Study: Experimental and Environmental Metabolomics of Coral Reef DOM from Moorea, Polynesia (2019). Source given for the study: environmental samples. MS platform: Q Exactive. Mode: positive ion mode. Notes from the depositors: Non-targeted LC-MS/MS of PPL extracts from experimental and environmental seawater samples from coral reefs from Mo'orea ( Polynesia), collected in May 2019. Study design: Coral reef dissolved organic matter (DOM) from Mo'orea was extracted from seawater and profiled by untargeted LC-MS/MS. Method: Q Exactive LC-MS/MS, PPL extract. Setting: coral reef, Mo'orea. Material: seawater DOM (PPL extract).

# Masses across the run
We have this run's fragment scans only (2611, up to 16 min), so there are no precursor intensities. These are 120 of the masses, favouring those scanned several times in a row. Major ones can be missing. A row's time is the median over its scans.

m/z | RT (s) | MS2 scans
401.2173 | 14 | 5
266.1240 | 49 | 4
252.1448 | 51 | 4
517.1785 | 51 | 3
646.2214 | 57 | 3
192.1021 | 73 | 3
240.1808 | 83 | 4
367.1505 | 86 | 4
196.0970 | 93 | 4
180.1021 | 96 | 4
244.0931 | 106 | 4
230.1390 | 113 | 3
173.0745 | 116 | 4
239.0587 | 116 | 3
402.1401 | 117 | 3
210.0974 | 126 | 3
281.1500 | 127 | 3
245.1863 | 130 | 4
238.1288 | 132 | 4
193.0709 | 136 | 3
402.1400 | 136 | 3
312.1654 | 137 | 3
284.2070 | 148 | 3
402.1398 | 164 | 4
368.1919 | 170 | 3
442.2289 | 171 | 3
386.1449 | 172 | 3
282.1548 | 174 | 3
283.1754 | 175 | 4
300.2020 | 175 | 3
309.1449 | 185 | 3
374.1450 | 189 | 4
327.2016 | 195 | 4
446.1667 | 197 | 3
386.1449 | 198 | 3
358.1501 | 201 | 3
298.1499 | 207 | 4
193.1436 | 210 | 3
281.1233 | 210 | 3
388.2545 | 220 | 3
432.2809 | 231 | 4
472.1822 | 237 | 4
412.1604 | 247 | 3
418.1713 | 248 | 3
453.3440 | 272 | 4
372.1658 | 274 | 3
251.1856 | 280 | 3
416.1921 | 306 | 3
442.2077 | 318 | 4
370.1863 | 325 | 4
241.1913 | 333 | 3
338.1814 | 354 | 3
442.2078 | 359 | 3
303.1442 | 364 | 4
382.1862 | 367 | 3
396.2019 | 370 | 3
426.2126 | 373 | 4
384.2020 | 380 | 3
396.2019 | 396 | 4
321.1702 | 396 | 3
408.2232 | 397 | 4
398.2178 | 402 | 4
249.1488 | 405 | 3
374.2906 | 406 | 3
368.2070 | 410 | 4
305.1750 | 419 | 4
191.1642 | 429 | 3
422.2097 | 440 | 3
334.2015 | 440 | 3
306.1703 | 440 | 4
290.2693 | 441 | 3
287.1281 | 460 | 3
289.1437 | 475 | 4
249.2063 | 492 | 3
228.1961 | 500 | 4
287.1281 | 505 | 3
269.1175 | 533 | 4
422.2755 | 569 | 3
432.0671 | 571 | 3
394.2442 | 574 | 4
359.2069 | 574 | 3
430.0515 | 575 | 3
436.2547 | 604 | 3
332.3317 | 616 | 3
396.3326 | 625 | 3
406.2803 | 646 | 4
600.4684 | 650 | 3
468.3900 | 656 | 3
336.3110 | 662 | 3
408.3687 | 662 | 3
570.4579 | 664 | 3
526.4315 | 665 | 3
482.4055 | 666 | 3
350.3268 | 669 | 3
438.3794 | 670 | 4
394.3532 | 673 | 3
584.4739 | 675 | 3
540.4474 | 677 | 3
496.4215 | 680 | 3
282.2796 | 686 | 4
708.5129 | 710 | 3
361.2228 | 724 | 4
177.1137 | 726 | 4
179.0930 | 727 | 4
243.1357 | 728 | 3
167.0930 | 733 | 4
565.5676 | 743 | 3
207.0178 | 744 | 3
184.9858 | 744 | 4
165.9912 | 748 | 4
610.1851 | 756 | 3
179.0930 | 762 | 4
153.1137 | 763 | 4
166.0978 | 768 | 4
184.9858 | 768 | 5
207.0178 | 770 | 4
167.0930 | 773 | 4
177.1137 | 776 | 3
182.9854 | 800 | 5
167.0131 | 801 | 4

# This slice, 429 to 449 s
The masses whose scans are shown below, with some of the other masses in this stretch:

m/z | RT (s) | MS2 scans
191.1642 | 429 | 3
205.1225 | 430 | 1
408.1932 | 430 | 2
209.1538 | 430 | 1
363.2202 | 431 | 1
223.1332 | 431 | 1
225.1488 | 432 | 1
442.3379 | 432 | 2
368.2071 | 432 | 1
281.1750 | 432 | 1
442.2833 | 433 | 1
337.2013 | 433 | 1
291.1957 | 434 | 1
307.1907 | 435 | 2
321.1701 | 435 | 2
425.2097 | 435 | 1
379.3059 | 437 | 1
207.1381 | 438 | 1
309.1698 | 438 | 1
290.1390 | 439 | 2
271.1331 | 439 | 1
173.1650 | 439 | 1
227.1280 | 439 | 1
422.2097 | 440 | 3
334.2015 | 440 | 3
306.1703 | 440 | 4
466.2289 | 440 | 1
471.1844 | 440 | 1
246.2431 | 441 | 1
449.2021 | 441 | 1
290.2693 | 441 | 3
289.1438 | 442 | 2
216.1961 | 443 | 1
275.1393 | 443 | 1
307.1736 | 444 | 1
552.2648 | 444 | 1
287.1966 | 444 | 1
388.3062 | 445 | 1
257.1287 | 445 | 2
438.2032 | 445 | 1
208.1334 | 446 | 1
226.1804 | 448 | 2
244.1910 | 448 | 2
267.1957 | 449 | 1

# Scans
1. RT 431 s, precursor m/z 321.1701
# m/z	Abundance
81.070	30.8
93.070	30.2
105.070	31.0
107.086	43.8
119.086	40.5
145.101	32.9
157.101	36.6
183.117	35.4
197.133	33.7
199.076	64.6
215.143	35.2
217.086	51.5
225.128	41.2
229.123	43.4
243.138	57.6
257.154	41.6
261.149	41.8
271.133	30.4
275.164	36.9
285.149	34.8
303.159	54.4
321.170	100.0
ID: Composition C18H25O5+; not identified further. Confidence 1.00.
Peaks:
  321.170 precursor
  303.159 C18H23O4+ loss of H2O
  285.149 C18H21O3+ loss of 2 H2O
  275.164 C17H23O3+ loss of CH2O2
  271.133 C17H19O3+
  261.149 C16H21O3+ loss of C2H4O2
  257.154 C17H21O2+ loss of CH2O2 + H2O
  243.138 C16H19O2+ loss of C2H6O3
  229.123 C15H17O2+ loss of C3H8O3
  225.128 C16H17O+
  217.086 C13H13O3+ loss of C5H12O2
  215.143 C15H19O+ loss of C3H6O4
  197.133 C15H17+ loss of C3H8O5
  183.117 C14H15+ loss of C4H10O5
  157.101 C12H13+ loss of C6H12O5
  145.101 C11H13+ loss of C7H12O5
  119.086 C9H11+
  107.086 C8H11+
  105.070 C8H9+
  93.070 C7H9+
  81.070 C6H9+

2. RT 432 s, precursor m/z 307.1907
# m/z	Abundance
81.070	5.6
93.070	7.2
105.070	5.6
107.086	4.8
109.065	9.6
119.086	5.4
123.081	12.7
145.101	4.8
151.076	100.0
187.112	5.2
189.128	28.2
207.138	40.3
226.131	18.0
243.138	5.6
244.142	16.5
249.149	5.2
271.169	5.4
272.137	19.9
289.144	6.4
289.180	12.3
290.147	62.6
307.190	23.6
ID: Composition C18H27O4+; not identified further. This scan alone may not settle the call. Confidence 0.98.
Peaks:
  307.190 precursor
  289.180 C18H25O3+ loss of H2O
  271.169 C18H23O2+ loss of 2 H2O
  249.149 C15H21O3+ loss of C3H6O
  243.138 C16H19O2+
  207.138 C13H19O2+ loss of C5H8O2
  189.128 C13H17O+ loss of C5H10O3
  187.112 C13H15O+ loss of C5H12O3
  151.076 C9H11O2+ loss of C9H16O2
  145.101 C11H13+ loss of C7H14O4
  123.081 C8H11O+ loss of C10H16O3
  119.086 C9H11+ loss of C9H16O4
  109.065 C7H9O+ loss of C11H18O3
  107.086 C8H11+
  105.070 C8H9+
  93.070 C7H9+
  81.070 C6H9+

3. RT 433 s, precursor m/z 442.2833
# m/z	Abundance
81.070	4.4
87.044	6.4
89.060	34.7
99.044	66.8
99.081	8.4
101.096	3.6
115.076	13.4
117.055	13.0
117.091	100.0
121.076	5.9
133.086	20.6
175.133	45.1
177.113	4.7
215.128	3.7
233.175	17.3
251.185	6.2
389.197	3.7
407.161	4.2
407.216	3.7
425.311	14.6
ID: Best ion formula, uncertain: C20H44NO7S+. This ion alone may not settle the call. Confidence 0.51.
Peaks:
  251.185 C12H27O5+ loss of C8H17NO2S
  233.175 C12H25O4+
  177.113 C8H17O4+
  175.133 C9H19O3+
  133.086 C6H13O3+
  117.091 C6H13O2+
  117.055 C5H9O3+
  115.076 C6H11O2+
  99.081 C6H11O+
  99.044 C5H7O2+
  89.060 C4H9O2+
  87.044 C4H7O2+
  81.070 C6H9+

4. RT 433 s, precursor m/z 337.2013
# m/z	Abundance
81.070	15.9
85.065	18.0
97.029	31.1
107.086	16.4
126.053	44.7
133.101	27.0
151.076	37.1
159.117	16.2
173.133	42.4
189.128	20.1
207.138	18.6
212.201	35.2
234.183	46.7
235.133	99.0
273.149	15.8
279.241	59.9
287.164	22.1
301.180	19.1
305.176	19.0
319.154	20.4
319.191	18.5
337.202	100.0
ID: Composition C19H29O5+; not identified further. This scan alone may not settle the call. Confidence 0.98.
Peaks:
  337.202 precursor
  319.191 C19H27O4+ loss of H2O
  305.176 C18H25O4+ loss of CH4O
  301.180 C19H25O3+ loss of 2 H2O
  287.164 C18H23O3+
  273.149 C17H21O3+
  235.133 C14H19O3+ loss of C5H10O2
  207.138 C13H19O2+ loss of C6H10O3
  189.128 C13H17O+ loss of C6H12O4
  173.133 C13H17+ loss of C6H12O5
  159.117 C12H15+ loss of C7H14O5
  151.076 C9H11O2+ loss of C10H18O3
  133.101 C10H13+
  107.086 C8H11+
  97.029 C5H5O2+
  85.065 C5H9O+
  81.070 C6H9+

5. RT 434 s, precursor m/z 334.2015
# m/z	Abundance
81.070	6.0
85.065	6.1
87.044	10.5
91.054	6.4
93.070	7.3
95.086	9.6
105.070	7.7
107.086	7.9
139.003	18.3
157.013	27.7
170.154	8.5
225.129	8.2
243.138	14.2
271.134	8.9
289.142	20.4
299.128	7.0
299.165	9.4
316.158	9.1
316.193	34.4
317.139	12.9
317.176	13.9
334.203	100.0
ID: Best ion formula, uncertain: C19H28NO4+. Confidence 0.88.
Peaks:
  334.203 precursor
  317.176 C19H25O4+ loss of NH3
  299.165 C19H23O3+ loss of H2O + NH3
  271.134 C17H19O3+
  243.138 C16H19O2+ loss of C3H9NO2
  225.129 C16H17O+
  170.154 C10H20NO+ loss of C9H8O3
  107.086 C8H11+
  105.070 C8H9+
  95.086 C7H11+
  93.070 C7H9+
  91.054 C7H7+
  87.044 C4H7O2+
  85.065 C5H9O+
  81.070 C6H9+

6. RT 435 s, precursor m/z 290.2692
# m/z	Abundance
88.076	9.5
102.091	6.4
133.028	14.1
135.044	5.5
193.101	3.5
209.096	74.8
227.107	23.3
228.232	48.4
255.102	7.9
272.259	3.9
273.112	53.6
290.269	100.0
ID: Composition C16H36NO3+; not identified further. This scan alone may not settle the call.

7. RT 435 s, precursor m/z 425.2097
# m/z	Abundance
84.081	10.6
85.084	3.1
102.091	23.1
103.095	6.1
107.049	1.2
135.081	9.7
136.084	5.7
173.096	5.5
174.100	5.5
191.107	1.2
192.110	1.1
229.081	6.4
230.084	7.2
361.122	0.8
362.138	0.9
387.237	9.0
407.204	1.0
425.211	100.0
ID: Low-mass fragments fit 135.081 C9H11O+, 107.049 C7H7O+, 102.091 C5H12NO+, 84.081 C5H10N+.

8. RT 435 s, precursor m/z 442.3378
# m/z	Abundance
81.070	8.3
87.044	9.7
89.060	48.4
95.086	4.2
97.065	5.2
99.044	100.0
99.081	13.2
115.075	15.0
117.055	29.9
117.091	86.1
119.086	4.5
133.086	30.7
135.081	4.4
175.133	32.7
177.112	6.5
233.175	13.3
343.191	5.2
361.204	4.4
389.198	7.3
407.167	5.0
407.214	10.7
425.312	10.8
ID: Tentatively PPG (7), CC(O)COC(C)COC(C)COC(C)COC(C)COC(C)COC(C)CO or a related isomer (C21H44O8, [M+NH4]+). Confidence 0.56.
Peaks:
  425.312 C21H45O8+ loss of NH3
  233.175 C12H25O4+
  177.112 C8H17O4+
  175.133 C9H19O3+
  135.081 C9H11O+
  133.086 C6H13O3+
  119.086 C9H11+
  117.091 C6H13O2+
  117.055 C5H9O3+
  115.075 C6H11O2+
  99.081 C6H11O+
  99.044 C5H7O2+
  97.065 C6H9O+
  95.086 C7H11+
  89.060 C4H9O2+
  87.044 C4H7O2+
  81.070 C6H9+

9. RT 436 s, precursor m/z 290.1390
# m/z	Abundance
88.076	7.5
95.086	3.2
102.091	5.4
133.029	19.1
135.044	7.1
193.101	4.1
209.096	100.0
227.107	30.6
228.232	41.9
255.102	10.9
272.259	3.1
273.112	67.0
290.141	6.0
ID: Likely formula C16H16O4 ([M+NH4]+, ion C16H20NO4+). Confidence 0.88.
Peaks:
  290.141 precursor
  273.112 C16H17O4+ loss of NH3
  255.102 C16H15O3+ loss of H2O + NH3
  227.107 C15H15O2+ loss of CH5NO2
  209.096 C15H13O+
  193.101 C15H13+
  135.044 C8H7O2+ loss of C8H13NO2
  133.029 C8H5O2+ loss of C8H15NO2

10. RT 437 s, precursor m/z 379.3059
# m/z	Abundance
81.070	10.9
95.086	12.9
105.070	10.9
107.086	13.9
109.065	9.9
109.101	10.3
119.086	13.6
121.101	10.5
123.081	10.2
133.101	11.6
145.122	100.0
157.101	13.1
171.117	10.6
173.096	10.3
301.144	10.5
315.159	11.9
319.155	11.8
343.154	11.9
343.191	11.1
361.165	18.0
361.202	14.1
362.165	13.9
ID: Best ion formula, uncertain: C20H43O6+. The call may need more than this one scan. Confidence 0.65.
Peaks:
  171.117 C13H15+
  157.101 C12H13+
  145.122 C8H17O2+
  133.101 C10H13+
  123.081 C8H11O+
  121.101 C9H13+
  119.086 C9H11+
  109.101 C8H13+
  109.065 C7H9O+
  107.086 C8H11+
  105.070 C8H9+
  95.086 C7H11+
  81.070 C6H9+

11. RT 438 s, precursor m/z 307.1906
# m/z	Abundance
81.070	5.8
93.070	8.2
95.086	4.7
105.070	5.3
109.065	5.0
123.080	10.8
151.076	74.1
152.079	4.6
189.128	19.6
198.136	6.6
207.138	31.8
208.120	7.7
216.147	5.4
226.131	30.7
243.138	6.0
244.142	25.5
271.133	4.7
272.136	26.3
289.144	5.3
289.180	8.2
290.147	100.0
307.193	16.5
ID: Composition C18H27O4+; not identified further. This scan alone may not settle the call. Much of the strong signal is not assigned to this ion.

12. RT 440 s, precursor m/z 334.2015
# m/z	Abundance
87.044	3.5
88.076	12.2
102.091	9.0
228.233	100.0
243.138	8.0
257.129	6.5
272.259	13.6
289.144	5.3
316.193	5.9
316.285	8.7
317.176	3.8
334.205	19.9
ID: Likely formula C19H24O4 ([M+NH4]+, ion C19H28NO4+).

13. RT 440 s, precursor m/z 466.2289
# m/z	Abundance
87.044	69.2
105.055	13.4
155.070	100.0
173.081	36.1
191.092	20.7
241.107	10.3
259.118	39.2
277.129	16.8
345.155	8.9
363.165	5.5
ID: [M+NH4]+ of C20H32O11, probably CC(O)CC(=O)OC(C)CC(=O)OC(C)CC(=O)OC(C)CC(=O)OC(C)CC(=O)O. Confidence 0.74. Class: Carboxylic acids and derivatives.
Chance of each structure for C20H32O11 [M+NH4]+:
  CC(O)CC(=O)OC(C)CC(=O)OC(C)CC(=O)OC(C)CC(=O)OC(C)CC(=O)O, p=0.74
  not listed, p=0.26
Peaks:
  363.165 C16H27O9+ loss of C4H9NO2
  345.155 C16H25O8+ loss of C4H11NO3
  277.129 C12H21O7+ loss of C8H15NO4
  259.118 C12H19O6+
  241.107 C12H17O5+
  191.092 C8H15O5+
  173.081 C8H13O4+
  155.070 C8H11O3+
  105.055 C4H9O3+
  87.044 C4H7O2+

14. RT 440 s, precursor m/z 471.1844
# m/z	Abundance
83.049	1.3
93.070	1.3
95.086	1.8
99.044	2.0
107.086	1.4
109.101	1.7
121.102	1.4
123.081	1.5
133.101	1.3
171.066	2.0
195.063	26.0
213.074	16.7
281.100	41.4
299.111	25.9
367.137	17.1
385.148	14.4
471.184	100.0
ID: Elutes with scan 13, and the two masses fit one molecule, C20H32O11, as [M+NH4]+ there and [M+Na]+ here. [M+Na]+ of C20H32O11, probably CC(O)CC(=O)OC(C)CC(=O)OC(C)CC(=O)OC(C)CC(=O)OC(C)CC(=O)O. Confidence 0.77. Class: Carboxylic acids and derivatives.
Chance of each structure for C20H32O11 [M+Na]+:
  CC(O)CC(=O)OC(C)CC(=O)OC(C)CC(=O)OC(C)CC(=O)OC(C)CC(=O)O, p=0.77
  not listed, p=0.23
Peaks:
  471.184 precursor
  385.148 C16H26NaO9+ loss of C4H6O2
  367.137 C16H24NaO8+ loss of C4H8O3
  299.111 C12H20NaO7+ loss of C8H12O4
  281.100 C12H18NaO6+ loss of C8H14O5
  213.074 C8H14NaO5+
  195.063 C8H12NaO4+
  171.066 C8H11O4+
  99.044 C5H7O2+
  95.086 C7H11+

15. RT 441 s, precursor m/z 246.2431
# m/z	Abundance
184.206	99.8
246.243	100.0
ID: Likely formula C14H31NO2 ([M+H]+, ion C14H32NO2+). Confidence 0.87.
Chance of each structure:
  Myristic acid, CCCCCCCCCCCCCC(=O)O as [M+NH4]+, p=0.16
  2-(12-aminododecoxy)ethanol, NCCCCCCCCCCCCOCCO as [M+H]+, p=0.04
  3-(undecylamino)propane-1,2-diol, CCCCCCCCCCCNCC(O)CO as [M+H]+, p=0.03
  not listed, p=0.77
Peaks:
  246.243 precursor
  184.206 C12H26N+ loss of C2H6O2

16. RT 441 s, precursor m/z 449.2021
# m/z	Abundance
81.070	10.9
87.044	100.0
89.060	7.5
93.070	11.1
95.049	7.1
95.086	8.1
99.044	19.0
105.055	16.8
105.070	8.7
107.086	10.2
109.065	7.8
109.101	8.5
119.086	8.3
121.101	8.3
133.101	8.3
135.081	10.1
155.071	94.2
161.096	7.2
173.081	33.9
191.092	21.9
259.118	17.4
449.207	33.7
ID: Comes out with scan 13, and the two masses fit one molecule, C20H32O11, as [M+NH4]+ there and [M+H]+ here. Tentatively CC(O)CC(=O)OC(C)CC(=O)OC(C)CC(=O)OC(C)CC(=O)OC(C)CC(=O)O or a related isomer (C20H32O11, [M+H]+). Confidence 0.51. Class: Carboxylic acids and derivatives.
Chance of each structure for C20H32O11 [M+H]+:
  CC(O)CC(=O)OC(C)CC(=O)OC(C)CC(=O)OC(C)CC(=O)OC(C)CC(=O)O, p=0.31
  not listed, p=0.69
Peaks:
  449.207 precursor
  259.118 C12H19O6+ loss of C8H14O5
  191.092 C8H15O5+
  173.081 C8H13O4+
  161.096 C11H13O+
  155.071 C8H11O3+
  135.081 C9H11O+
  133.101 C10H13+
  121.101 C9H13+
  119.086 C9H11+
  109.101 C8H13+
  109.065 C7H9O+
  107.086 C8H11+
  105.070 C8H9+
  105.055 C4H9O3+
  99.044 C5H7O2+
  95.086 C7H11+
  95.049 C6H7O+
  93.070 C7H9+
  89.060 C4H9O2+
  87.044 C4H7O2+
  81.070 C6H9+

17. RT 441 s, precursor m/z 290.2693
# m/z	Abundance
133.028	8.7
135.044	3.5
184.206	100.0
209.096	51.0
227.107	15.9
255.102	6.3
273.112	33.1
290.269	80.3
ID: Tentatively 2-[2-[2-(decylamino)ethoxy]ethoxy]ethanol, CCCCCCCCCCNCCOCCOCCO or a related isomer (C16H35NO3, [M+H]+). Confidence 0.57. Class: Organonitrogen compounds.
Peaks:
  290.269 precursor
  184.206 C12H26N+ loss of C4H10O3

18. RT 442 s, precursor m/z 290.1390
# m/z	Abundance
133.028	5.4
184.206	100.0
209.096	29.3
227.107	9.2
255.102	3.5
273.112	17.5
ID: Likely formula C16H16O4 ([M+NH4]+, ion C16H20NO4+).

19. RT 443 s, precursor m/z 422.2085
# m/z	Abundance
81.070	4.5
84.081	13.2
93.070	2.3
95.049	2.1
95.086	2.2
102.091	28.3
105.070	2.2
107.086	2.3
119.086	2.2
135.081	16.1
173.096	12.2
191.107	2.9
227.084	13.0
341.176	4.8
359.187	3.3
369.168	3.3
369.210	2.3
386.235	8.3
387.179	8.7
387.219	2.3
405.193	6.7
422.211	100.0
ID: Best ion formula, uncertain: C23H33ClNO4+. Confidence 0.53.
Peaks:
  422.211 precursor
  359.187 C18H30ClNO4+•
  341.176 C18H28ClNO3+•
  227.084 C12H16ClO2+ loss of C11H17NO2
  191.107 C12H15O2+
  173.096 C12H13O+
  135.081 C9H11O+
  119.086 C9H11+
  107.086 C8H11+
  105.070 C8H9+
  102.091 C5H12NO+
  95.086 C7H11+
  95.049 C6H7O+
  93.070 C7H9+
  84.081 C5H10N+
  81.070 C6H9+

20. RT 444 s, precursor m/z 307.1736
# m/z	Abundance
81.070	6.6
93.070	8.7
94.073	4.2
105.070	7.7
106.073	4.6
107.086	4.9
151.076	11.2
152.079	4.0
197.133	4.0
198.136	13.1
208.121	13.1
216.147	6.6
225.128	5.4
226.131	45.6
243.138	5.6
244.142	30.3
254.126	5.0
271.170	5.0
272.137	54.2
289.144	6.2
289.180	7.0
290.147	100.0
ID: Composition C17H24NO4+; not identified further. What was isolated is the M+1 isotope of that ion.

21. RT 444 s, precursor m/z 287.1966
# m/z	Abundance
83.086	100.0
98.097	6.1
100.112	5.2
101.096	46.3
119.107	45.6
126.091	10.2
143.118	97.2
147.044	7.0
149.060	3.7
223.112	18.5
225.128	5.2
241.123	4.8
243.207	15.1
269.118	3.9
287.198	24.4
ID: Best ion formula, uncertain: C14H27N2O4+. Confidence 0.82.
Peaks:
  287.198 precursor
  243.207 C13H27N2O2+ loss of CO2
  147.044 C9H7O2+
  143.118 C7H15N2O+ loss of C7H12O3
  126.091 C7H12NO+ loss of C7H15NO3
  119.107 C6H15O2+ loss of C8H12N2O2
  101.096 C6H13O+ loss of C8H14N2O3
  100.112 C6H14N+ loss of C8H13NO4
  98.097 C6H12N+ loss of C8H15NO4
  83.086 C6H11+

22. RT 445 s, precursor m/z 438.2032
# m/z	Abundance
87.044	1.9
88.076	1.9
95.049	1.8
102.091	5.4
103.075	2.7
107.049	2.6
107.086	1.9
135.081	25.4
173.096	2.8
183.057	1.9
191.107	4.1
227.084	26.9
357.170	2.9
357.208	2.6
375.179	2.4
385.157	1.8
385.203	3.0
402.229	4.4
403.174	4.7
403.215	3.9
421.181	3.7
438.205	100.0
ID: Low-mass fragments fit 135.081 C9H11O+, 107.086 C8H11+, 107.049 C7H7O+, 103.075 C5H11O2+, 102.091 C5H12NO+, 95.049 C6H7O+, 88.076 C4H10NO+, 87.044 C4H7O2+.

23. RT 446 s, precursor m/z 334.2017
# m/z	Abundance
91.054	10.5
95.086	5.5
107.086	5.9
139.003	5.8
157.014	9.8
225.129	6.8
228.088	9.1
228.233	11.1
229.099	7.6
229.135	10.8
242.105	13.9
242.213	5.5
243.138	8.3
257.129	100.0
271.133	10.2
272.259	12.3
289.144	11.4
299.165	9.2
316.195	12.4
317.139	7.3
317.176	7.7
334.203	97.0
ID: Likely formula C19H24O4 ([M+NH4]+, ion C19H28NO4+).

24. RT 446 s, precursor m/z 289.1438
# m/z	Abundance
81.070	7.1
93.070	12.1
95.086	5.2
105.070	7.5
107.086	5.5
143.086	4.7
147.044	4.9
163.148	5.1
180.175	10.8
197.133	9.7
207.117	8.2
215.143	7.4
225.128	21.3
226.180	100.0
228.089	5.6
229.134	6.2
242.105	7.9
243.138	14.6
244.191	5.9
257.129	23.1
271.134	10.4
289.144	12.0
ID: Composition C17H21O4+; not identified further. Much of the strong signal is not assigned to this ion.

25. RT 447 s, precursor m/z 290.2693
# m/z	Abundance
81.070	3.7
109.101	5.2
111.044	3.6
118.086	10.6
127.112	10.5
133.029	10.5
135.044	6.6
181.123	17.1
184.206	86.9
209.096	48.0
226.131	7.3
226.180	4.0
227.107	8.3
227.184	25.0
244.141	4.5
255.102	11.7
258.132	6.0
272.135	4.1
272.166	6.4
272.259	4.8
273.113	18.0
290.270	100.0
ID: Likely formula C16H35NO3 ([M+H]+, ion C16H36NO3+).

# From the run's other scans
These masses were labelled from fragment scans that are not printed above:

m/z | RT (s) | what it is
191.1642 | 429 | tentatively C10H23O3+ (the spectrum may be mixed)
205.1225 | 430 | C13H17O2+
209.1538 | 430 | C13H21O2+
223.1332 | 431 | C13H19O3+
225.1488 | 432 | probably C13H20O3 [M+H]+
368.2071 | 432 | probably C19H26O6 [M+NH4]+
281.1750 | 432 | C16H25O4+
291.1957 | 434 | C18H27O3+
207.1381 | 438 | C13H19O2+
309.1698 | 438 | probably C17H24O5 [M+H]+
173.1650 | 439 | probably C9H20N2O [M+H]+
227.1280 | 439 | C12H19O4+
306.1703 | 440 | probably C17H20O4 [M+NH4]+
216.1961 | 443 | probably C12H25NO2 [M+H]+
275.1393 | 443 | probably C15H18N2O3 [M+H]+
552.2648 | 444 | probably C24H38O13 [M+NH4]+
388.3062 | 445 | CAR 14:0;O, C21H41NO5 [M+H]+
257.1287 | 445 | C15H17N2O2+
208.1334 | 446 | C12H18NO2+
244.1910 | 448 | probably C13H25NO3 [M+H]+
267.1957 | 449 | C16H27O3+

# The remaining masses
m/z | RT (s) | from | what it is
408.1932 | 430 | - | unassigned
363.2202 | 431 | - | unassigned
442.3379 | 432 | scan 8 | tentatively PPG (7) or an isomer, C21H44O8 [M+NH4]+, usually a lab contaminant
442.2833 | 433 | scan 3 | tentatively C20H44NO7S+
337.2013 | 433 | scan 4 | probably C19H29O5+
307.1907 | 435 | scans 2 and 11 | probably C18H27O4+
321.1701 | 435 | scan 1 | C18H25O5+
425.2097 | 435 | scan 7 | unassigned
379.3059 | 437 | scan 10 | tentatively C20H43O6+
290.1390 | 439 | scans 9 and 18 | probably C16H16O4 [M+NH4]+
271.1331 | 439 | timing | probably [M+H-H2O]+ of the molecule that gives 306.1703 (C17H20O4)
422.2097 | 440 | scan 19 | tentatively C23H33ClNO4+
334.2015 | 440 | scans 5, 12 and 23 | probably C19H24O4 [M+NH4]+
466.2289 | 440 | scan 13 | likely CC(O)CC(=O)OC(C)CC(=O)OC(C)CC(=O)OC(C)CC(=O)OC(C)CC(=O)O, C20H32O11 [M+NH4]+
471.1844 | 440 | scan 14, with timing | probably [M+Na]+ of the molecule that gives 466.2289 (C20H32O11)
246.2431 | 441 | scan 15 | probably C14H31NO2 [M+H]+, in a PEG-type series, so probably a contaminant
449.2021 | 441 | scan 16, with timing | probably [M+H]+ of the molecule that gives 466.2289 (C20H32O11)
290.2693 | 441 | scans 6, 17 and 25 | tentatively 2-[2-[2-(decylamino)ethoxy]ethoxy]ethanol or an isomer, C16H35NO3 [M+H]+, though it lies in a PEG-type series
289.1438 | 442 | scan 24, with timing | probably [M+H]+ of the molecule that gives 306.1703 (C17H20O4)
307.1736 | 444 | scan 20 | perhaps an isotope peak of C17H24NO4+
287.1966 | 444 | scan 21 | tentatively C14H27N2O4+
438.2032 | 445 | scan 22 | unassigned
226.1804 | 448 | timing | probably [M+H-H2O]+ of the molecule that gives 244.1910 (C13H25NO3)

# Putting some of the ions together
- At 440 s, 3 masses probably come from one molecule, C17H20O4: 306.1703 [M+NH4]+, 289.1438 [M+H]+ and 271.1331 [M+H-H2O]+.
- At 440 s, 3 masses probably come from one molecule, likely CC(O)CC(=O)OC(C)CC(=O)OC(C)CC(=O)OC(C)CC(=O)OC(C)CC(=O)O (C20H32O11): 466.2289 [M+NH4]+, 449.2021 [M+H]+ and 471.1844 [M+Na]+.
- At 448 s, 2 masses probably come from one molecule, C13H25NO3: 244.1910 [M+H]+ and 226.1804 [M+H-H2O]+.